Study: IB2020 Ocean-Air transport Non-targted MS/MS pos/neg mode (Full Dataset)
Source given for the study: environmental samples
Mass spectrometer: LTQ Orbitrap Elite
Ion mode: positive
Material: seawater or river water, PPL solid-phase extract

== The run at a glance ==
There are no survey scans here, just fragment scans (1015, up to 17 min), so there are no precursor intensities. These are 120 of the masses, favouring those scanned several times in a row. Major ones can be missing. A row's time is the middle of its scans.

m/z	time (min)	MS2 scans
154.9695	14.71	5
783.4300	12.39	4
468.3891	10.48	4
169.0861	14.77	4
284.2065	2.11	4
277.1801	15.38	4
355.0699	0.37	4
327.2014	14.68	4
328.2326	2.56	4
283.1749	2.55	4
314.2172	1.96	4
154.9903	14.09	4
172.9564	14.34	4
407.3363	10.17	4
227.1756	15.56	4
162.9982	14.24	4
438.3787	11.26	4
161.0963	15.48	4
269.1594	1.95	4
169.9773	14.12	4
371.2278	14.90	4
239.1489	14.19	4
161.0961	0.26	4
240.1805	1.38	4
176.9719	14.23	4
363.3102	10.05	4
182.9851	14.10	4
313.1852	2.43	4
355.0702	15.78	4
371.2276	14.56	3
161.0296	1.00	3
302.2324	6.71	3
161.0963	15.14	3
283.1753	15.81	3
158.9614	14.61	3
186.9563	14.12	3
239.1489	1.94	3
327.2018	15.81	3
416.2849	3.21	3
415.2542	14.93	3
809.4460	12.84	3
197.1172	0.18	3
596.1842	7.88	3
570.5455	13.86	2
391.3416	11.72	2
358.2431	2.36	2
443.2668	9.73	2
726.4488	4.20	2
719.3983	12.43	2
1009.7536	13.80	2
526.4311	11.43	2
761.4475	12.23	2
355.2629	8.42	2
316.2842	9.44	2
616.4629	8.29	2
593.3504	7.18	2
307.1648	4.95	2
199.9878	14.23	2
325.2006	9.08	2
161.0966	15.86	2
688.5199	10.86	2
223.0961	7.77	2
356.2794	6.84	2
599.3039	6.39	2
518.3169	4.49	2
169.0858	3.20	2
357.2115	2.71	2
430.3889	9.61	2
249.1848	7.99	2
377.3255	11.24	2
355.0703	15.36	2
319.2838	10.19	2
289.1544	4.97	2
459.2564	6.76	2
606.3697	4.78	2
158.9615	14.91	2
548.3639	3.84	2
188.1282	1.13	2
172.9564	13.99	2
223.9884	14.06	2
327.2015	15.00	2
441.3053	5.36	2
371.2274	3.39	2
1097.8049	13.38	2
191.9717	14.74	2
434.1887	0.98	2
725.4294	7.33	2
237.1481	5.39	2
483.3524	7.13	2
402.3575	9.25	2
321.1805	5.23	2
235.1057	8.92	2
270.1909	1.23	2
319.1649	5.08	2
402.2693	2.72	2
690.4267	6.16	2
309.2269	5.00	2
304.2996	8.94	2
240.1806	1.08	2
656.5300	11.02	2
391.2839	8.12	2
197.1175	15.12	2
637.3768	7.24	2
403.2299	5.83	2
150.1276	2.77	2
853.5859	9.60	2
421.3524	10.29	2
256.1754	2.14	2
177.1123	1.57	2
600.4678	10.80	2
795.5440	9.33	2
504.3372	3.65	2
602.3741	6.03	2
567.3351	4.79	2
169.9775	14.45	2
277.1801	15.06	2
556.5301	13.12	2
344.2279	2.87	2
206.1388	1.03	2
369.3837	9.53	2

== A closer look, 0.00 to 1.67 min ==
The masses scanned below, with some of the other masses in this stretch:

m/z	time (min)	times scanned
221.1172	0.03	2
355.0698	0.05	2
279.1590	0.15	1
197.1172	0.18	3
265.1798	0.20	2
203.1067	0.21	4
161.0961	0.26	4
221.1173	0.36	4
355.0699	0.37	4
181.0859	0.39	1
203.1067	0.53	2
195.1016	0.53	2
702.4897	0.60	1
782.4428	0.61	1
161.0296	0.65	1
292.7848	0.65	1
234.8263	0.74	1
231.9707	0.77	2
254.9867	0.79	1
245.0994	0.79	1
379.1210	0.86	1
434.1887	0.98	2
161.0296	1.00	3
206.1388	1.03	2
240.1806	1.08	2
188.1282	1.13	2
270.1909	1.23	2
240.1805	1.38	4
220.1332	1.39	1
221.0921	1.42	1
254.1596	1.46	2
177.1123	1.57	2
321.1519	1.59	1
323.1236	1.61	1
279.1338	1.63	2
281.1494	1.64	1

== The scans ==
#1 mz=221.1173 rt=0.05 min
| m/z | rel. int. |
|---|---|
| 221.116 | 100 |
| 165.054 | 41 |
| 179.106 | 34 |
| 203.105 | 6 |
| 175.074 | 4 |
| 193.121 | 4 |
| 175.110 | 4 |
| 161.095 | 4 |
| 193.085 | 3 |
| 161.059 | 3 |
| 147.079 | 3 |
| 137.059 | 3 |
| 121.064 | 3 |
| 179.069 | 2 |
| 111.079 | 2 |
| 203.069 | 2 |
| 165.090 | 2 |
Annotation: Ion formula C13H17O3+; adduct and structure open. (p = 1.00).
Peaks:
  m/z 111.079 C7H11O+
  m/z 121.064 C8H9O+
  m/z 137.059 C8H9O2+ loss of C5H8O
  m/z 147.079 C10H11O+ loss of C3H6O2
  m/z 161.059 C10H9O2+ loss of C3H8O
  m/z 161.095 C11H13O+ loss of C2H4O2
  m/z 165.054 C9H9O3+ loss of C4H8
  m/z 165.090 C10H13O2+ loss of C3H4O
  m/z 175.074 C11H11O2+ loss of C2H6O
  m/z 175.110 C12H15O+ loss of CH2O2
  m/z 179.069 C10H11O3+ loss of C3H6
  m/z 179.106 C11H15O2+ loss of C2H2O
  m/z 193.085 C11H13O3+ loss of C2H4
  m/z 193.121 C12H17O2+ loss of CO
  m/z 203.105 C13H15O2+ loss of H2O
  m/z 221.116 C13H17O3+ precursor

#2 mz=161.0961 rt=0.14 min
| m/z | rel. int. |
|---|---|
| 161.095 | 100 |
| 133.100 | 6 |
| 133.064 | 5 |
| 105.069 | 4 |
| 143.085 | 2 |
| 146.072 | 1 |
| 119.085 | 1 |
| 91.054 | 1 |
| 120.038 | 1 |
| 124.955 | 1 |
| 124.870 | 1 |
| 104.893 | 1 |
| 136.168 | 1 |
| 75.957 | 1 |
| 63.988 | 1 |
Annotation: Ion formula C11H13O+; adduct and structure open. (p = 1.00).
Peaks:
  m/z 91.054 C7H7+ loss of C4H6O
  m/z 105.069 C8H9+ loss of C3H4O
  m/z 119.085 C9H11+ loss of C2H2O
  m/z 133.064 C9H9O+ loss of C2H4
  m/z 143.085 C11H11+ loss of H2O
  m/z 146.072 C10H10O+•
  m/z 161.095 C11H13O+ precursor

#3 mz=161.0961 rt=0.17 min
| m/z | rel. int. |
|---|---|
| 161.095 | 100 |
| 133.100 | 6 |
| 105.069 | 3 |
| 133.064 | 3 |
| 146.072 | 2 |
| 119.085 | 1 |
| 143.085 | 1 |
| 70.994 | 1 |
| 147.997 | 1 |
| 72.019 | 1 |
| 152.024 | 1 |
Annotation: Ion formula C11H13O+; adduct and structure open. Possibly formed in the source. (p = 1.00).
Peaks:
  m/z 105.069 C8H9+ loss of C3H4O
  m/z 119.085 C9H11+ loss of C2H2O
  m/z 133.064 C9H9O+ loss of C2H4
  m/z 143.085 C11H11+ loss of H2O
  m/z 146.072 C10H10O+•
  m/z 161.095 C11H13O+ precursor

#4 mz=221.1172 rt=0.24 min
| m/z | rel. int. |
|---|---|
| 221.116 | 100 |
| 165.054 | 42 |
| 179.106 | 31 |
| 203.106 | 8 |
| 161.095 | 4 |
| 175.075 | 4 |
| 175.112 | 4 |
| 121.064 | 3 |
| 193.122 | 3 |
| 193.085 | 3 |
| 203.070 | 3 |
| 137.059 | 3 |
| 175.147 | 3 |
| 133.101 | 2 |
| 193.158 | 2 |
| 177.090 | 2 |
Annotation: Ion formula C13H17O3+; adduct and structure open. (p = 1.00).
Peaks:
  m/z 121.064 C8H9O+
  m/z 137.059 C8H9O2+ loss of C5H8O
  m/z 161.095 C11H13O+ loss of C2H4O2
  m/z 165.054 C9H9O3+ loss of C4H8
  m/z 175.075 C11H11O2+ loss of C2H6O
  m/z 175.112 C12H15O+ loss of CH2O2
  m/z 177.090 C11H13O2+ loss of C2H4O
  m/z 179.106 C11H15O2+ loss of C2H2O
  m/z 193.085 C11H13O3+ loss of C2H4
  m/z 193.122 C12H17O2+ loss of CO
  m/z 203.106 C13H15O2+ loss of H2O
  m/z 221.116 C13H17O3+ precursor

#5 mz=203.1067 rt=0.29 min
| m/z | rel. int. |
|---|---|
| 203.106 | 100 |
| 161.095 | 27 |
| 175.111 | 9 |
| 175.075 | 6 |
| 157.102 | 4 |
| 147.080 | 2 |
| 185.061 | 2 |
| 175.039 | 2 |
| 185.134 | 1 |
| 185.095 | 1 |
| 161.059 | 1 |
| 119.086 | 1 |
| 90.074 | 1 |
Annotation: Ion formula C13H15O2+; adduct and structure open. (p = 1.00).
Peaks:
  m/z 119.086 C9H11+ loss of C4H4O2
  m/z 147.080 C10H11O+ loss of C3H4O
  m/z 161.059 C10H9O2+ loss of C3H6
  m/z 161.095 C11H13O+ loss of C2H2O
  m/z 175.075 C11H11O2+ loss of C2H4
  m/z 175.111 C12H15O+ loss of CO
  m/z 185.095 C13H13O+ loss of H2O
  m/z 203.106 C13H15O2+ precursor

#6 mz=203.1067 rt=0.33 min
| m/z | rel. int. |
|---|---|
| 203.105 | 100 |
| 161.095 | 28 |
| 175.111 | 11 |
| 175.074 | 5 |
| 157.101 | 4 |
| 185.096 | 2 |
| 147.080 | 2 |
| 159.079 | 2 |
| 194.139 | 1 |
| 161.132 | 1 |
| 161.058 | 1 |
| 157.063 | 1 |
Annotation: Ion formula C13H15O2+; adduct and structure open. (p = 1.00).
Peaks:
  m/z 147.080 C10H11O+ loss of C3H4O
  m/z 157.063 C11H9O+ loss of C2H6O
  m/z 157.101 C12H13+ loss of CH2O2
  m/z 159.079 C11H11O+ loss of C2H4O
  m/z 161.058 C10H9O2+ loss of C3H6
  m/z 161.095 C11H13O+ loss of C2H2O
  m/z 175.074 C11H11O2+ loss of C2H4
  m/z 175.111 C12H15O+ loss of CO
  m/z 185.096 C13H13O+ loss of H2O
  m/z 203.105 C13H15O2+ precursor

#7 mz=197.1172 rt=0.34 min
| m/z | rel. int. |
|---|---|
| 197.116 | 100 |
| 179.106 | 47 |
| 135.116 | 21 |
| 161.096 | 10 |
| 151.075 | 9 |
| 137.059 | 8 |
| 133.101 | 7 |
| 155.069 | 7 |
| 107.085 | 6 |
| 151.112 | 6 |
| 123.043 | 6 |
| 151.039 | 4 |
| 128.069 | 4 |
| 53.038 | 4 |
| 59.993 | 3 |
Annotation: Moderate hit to Loliolide, CC1(C)CC(O)CC2(C)OC(=O)C=C12; C11H16O3 as [M+H]+. The formula is firmer than the structure. Class: Organoheterocyclic compounds / Benzofurans.
Peaks:
  m/z 107.085 C8H11+ loss of C3H6O3
  m/z 123.043 C7H7O2+ loss of C4H10O
  m/z 135.116 C10H15+ loss of CH2O3
  m/z 137.059 C8H9O2+ loss of C3H8O
  m/z 151.075 C9H11O2+ loss of C2H6O
  m/z 151.112 C10H15O+ loss of CH2O2
  m/z 161.096 C11H13O+ loss of 2 H2O
  m/z 179.106 C11H15O2+ loss of H2O
  m/z 197.116 C11H17O3+ precursor

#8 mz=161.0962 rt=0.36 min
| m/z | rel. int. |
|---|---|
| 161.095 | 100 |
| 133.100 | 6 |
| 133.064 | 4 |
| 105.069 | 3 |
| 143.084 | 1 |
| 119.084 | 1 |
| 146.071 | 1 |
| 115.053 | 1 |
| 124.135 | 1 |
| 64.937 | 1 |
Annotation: Ion formula C11H13O+; adduct and structure open. Possibly formed in the source. (p = 1.00).
Peaks:
  m/z 105.069 C8H9+ loss of C3H4O
  m/z 115.053 C9H7+ loss of C2H6O
  m/z 119.084 C9H11+ loss of C2H2O
  m/z 133.064 C9H9O+ loss of C2H4
  m/z 143.084 C11H11+ loss of H2O
  m/z 146.071 C10H10O+•
  m/z 161.095 C11H13O+ precursor

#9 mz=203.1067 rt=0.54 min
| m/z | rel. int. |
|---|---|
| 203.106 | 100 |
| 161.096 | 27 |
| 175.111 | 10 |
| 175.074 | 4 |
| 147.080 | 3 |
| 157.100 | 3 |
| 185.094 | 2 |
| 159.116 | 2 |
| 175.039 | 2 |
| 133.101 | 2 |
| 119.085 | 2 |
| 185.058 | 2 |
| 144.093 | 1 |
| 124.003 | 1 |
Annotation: Ion formula C13H15O2+; adduct and structure open. (p = 1.00).
Peaks:
  m/z 119.085 C9H11+ loss of C4H4O2
  m/z 147.080 C10H11O+ loss of C3H4O
  m/z 157.100 C12H13+ loss of CH2O2
  m/z 159.116 C12H15+ loss of CO2
  m/z 161.096 C11H13O+ loss of C2H2O
  m/z 175.074 C11H11O2+ loss of C2H4
  m/z 175.111 C12H15O+ loss of CO
  m/z 185.094 C13H13O+ loss of H2O
  m/z 203.106 C13H15O2+ precursor

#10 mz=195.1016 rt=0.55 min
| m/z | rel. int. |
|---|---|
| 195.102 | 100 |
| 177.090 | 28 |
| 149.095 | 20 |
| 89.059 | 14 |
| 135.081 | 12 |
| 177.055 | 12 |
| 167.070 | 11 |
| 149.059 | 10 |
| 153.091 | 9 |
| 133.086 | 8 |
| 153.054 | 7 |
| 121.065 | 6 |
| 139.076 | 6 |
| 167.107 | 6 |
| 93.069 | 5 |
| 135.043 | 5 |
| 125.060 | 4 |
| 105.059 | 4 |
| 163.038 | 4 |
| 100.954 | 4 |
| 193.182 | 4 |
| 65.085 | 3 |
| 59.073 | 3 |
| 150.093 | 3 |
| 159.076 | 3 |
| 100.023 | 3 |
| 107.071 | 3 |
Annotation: C11H15O3+; most likely C11H14O3 as [M+H]+. No structure assigned. (p = 0.95).
Peaks:
  m/z 93.069 C7H9+
  m/z 121.065 C8H9O+ loss of C3H6O2
  m/z 125.060 C7H9O2+ loss of C4H6O
  m/z 135.043 C8H7O2+ loss of C3H8O
  m/z 135.081 C9H11O+ loss of C2H4O2
  m/z 149.059 C9H9O2+ loss of C2H6O
  m/z 149.095 C10H13O+ loss of CH2O2
  m/z 153.054 C8H9O3+ loss of C3H6
  m/z 153.091 C9H13O2+ loss of C2H2O
  m/z 167.070 C9H11O3+ loss of C2H4
  m/z 177.090 C11H13O2+ loss of H2O
  m/z 195.102 C11H15O3+ precursor

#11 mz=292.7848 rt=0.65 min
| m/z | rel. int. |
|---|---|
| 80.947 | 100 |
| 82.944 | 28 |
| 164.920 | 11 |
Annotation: Likely inorganic or metal-containing ion. (p = 0.80)

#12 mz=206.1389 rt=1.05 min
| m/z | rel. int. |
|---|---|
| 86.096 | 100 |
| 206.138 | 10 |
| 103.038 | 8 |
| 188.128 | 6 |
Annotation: Ion formula C9H20NO4+; adduct and structure open. (p = 1.00). Likely class: Carboxylic acids and derivatives.
Peaks:
  m/z 86.096 C5H12N+
  m/z 103.038 C4H7O3+
  m/z 188.128 C9H18NO3+ loss of H2O
  m/z 206.138 C9H20NO4+ precursor

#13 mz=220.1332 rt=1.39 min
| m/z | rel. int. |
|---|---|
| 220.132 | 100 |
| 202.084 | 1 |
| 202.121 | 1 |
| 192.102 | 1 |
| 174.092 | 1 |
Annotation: Tentative composition C13H18NO2+.

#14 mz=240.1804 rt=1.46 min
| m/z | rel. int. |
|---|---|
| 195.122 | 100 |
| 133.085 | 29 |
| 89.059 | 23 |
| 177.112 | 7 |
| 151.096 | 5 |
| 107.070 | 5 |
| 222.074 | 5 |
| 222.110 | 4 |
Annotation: C10H26NO5+; most likely C10H22O5 as [M+NH4]+. No structure assigned. (p = 0.94). Likely class: Organooxygen compounds.
Peaks:
  m/z 89.059 C4H9O2+
  m/z 107.070 C4H11O3+
  m/z 151.096 C6H15O4+ loss of C4H11NO
  m/z 177.112 C8H17O4+
  m/z 195.122 C8H19O5+ loss of C2H7N
Structure candidates for C10H22O5 [M+NH4]+, most likely first:
  3,6,9,12-Tetraoxatetradecan-1-ol, CCOCCOCCOCCOCCO, p=0.43
  not listed, p=0.57

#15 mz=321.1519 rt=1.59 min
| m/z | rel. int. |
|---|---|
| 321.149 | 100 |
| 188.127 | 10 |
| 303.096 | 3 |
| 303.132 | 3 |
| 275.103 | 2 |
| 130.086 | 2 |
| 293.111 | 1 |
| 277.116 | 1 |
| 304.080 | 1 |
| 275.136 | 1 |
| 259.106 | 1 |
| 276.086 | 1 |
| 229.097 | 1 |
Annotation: Ion formula C12H26NaO8+; adduct and structure open. This ion alone may not settle the call.

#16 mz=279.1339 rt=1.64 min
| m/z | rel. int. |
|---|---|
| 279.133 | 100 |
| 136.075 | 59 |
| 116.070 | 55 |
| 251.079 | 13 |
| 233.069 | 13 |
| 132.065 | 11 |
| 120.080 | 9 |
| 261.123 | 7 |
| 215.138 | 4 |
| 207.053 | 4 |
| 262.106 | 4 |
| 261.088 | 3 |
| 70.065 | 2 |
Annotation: C14H19N2O4+; most likely C14H18N2O4 as [M+H]+. No structure assigned. (p = 0.96). Likely class: Carboxylic acids and derivatives.
Peaks:
  m/z 70.065 C4H8N+
  m/z 116.070 C5H10NO2+
  m/z 120.080 C8H10N+
  m/z 132.065 C5H10NO3+
  m/z 136.075 C8H10NO+
  m/z 261.123 C14H17N2O3+ loss of H2O
  m/z 262.106 C14H16NO4+ loss of NH3
  m/z 279.133 C14H19N2O4+ precursor

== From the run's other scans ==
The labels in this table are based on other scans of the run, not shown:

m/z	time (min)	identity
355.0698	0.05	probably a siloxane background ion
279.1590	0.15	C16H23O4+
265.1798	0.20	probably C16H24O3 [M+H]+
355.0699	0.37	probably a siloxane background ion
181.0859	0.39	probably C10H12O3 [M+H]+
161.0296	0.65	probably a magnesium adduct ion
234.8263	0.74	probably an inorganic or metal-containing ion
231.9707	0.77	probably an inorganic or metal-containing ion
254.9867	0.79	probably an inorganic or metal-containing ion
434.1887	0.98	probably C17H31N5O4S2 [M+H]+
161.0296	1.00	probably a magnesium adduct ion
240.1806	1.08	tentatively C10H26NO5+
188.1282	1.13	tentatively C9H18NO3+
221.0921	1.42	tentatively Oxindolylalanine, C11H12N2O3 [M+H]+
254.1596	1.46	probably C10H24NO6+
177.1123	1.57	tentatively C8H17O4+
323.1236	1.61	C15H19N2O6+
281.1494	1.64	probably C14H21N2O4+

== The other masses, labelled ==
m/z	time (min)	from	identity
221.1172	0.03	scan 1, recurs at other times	C13H17O3+ (perhaps background, or a peak's tail)
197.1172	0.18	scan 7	tentatively Loliolide or an isomer, C11H16O3 [M+H]+
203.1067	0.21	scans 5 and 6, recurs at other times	C13H15O2+ (perhaps background, or a peak's tail)
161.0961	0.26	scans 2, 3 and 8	C11H13O+
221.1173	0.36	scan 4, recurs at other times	C13H17O3+ (perhaps background, or a peak's tail)
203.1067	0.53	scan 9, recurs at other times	C13H15O2+ (perhaps background, or a peak's tail)
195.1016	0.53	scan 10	probably C11H14O3 [M+H]+
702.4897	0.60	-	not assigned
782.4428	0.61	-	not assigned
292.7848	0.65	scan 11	probably an inorganic or metal-containing ion
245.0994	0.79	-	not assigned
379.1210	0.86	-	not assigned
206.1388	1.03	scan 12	C9H20NO4+
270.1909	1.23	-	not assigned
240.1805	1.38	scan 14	probably C10H22O5 [M+NH4]+
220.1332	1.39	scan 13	tentatively C13H18NO2+
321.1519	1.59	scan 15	probably C12H26NaO8+
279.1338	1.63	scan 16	probably C14H18N2O4 [M+H]+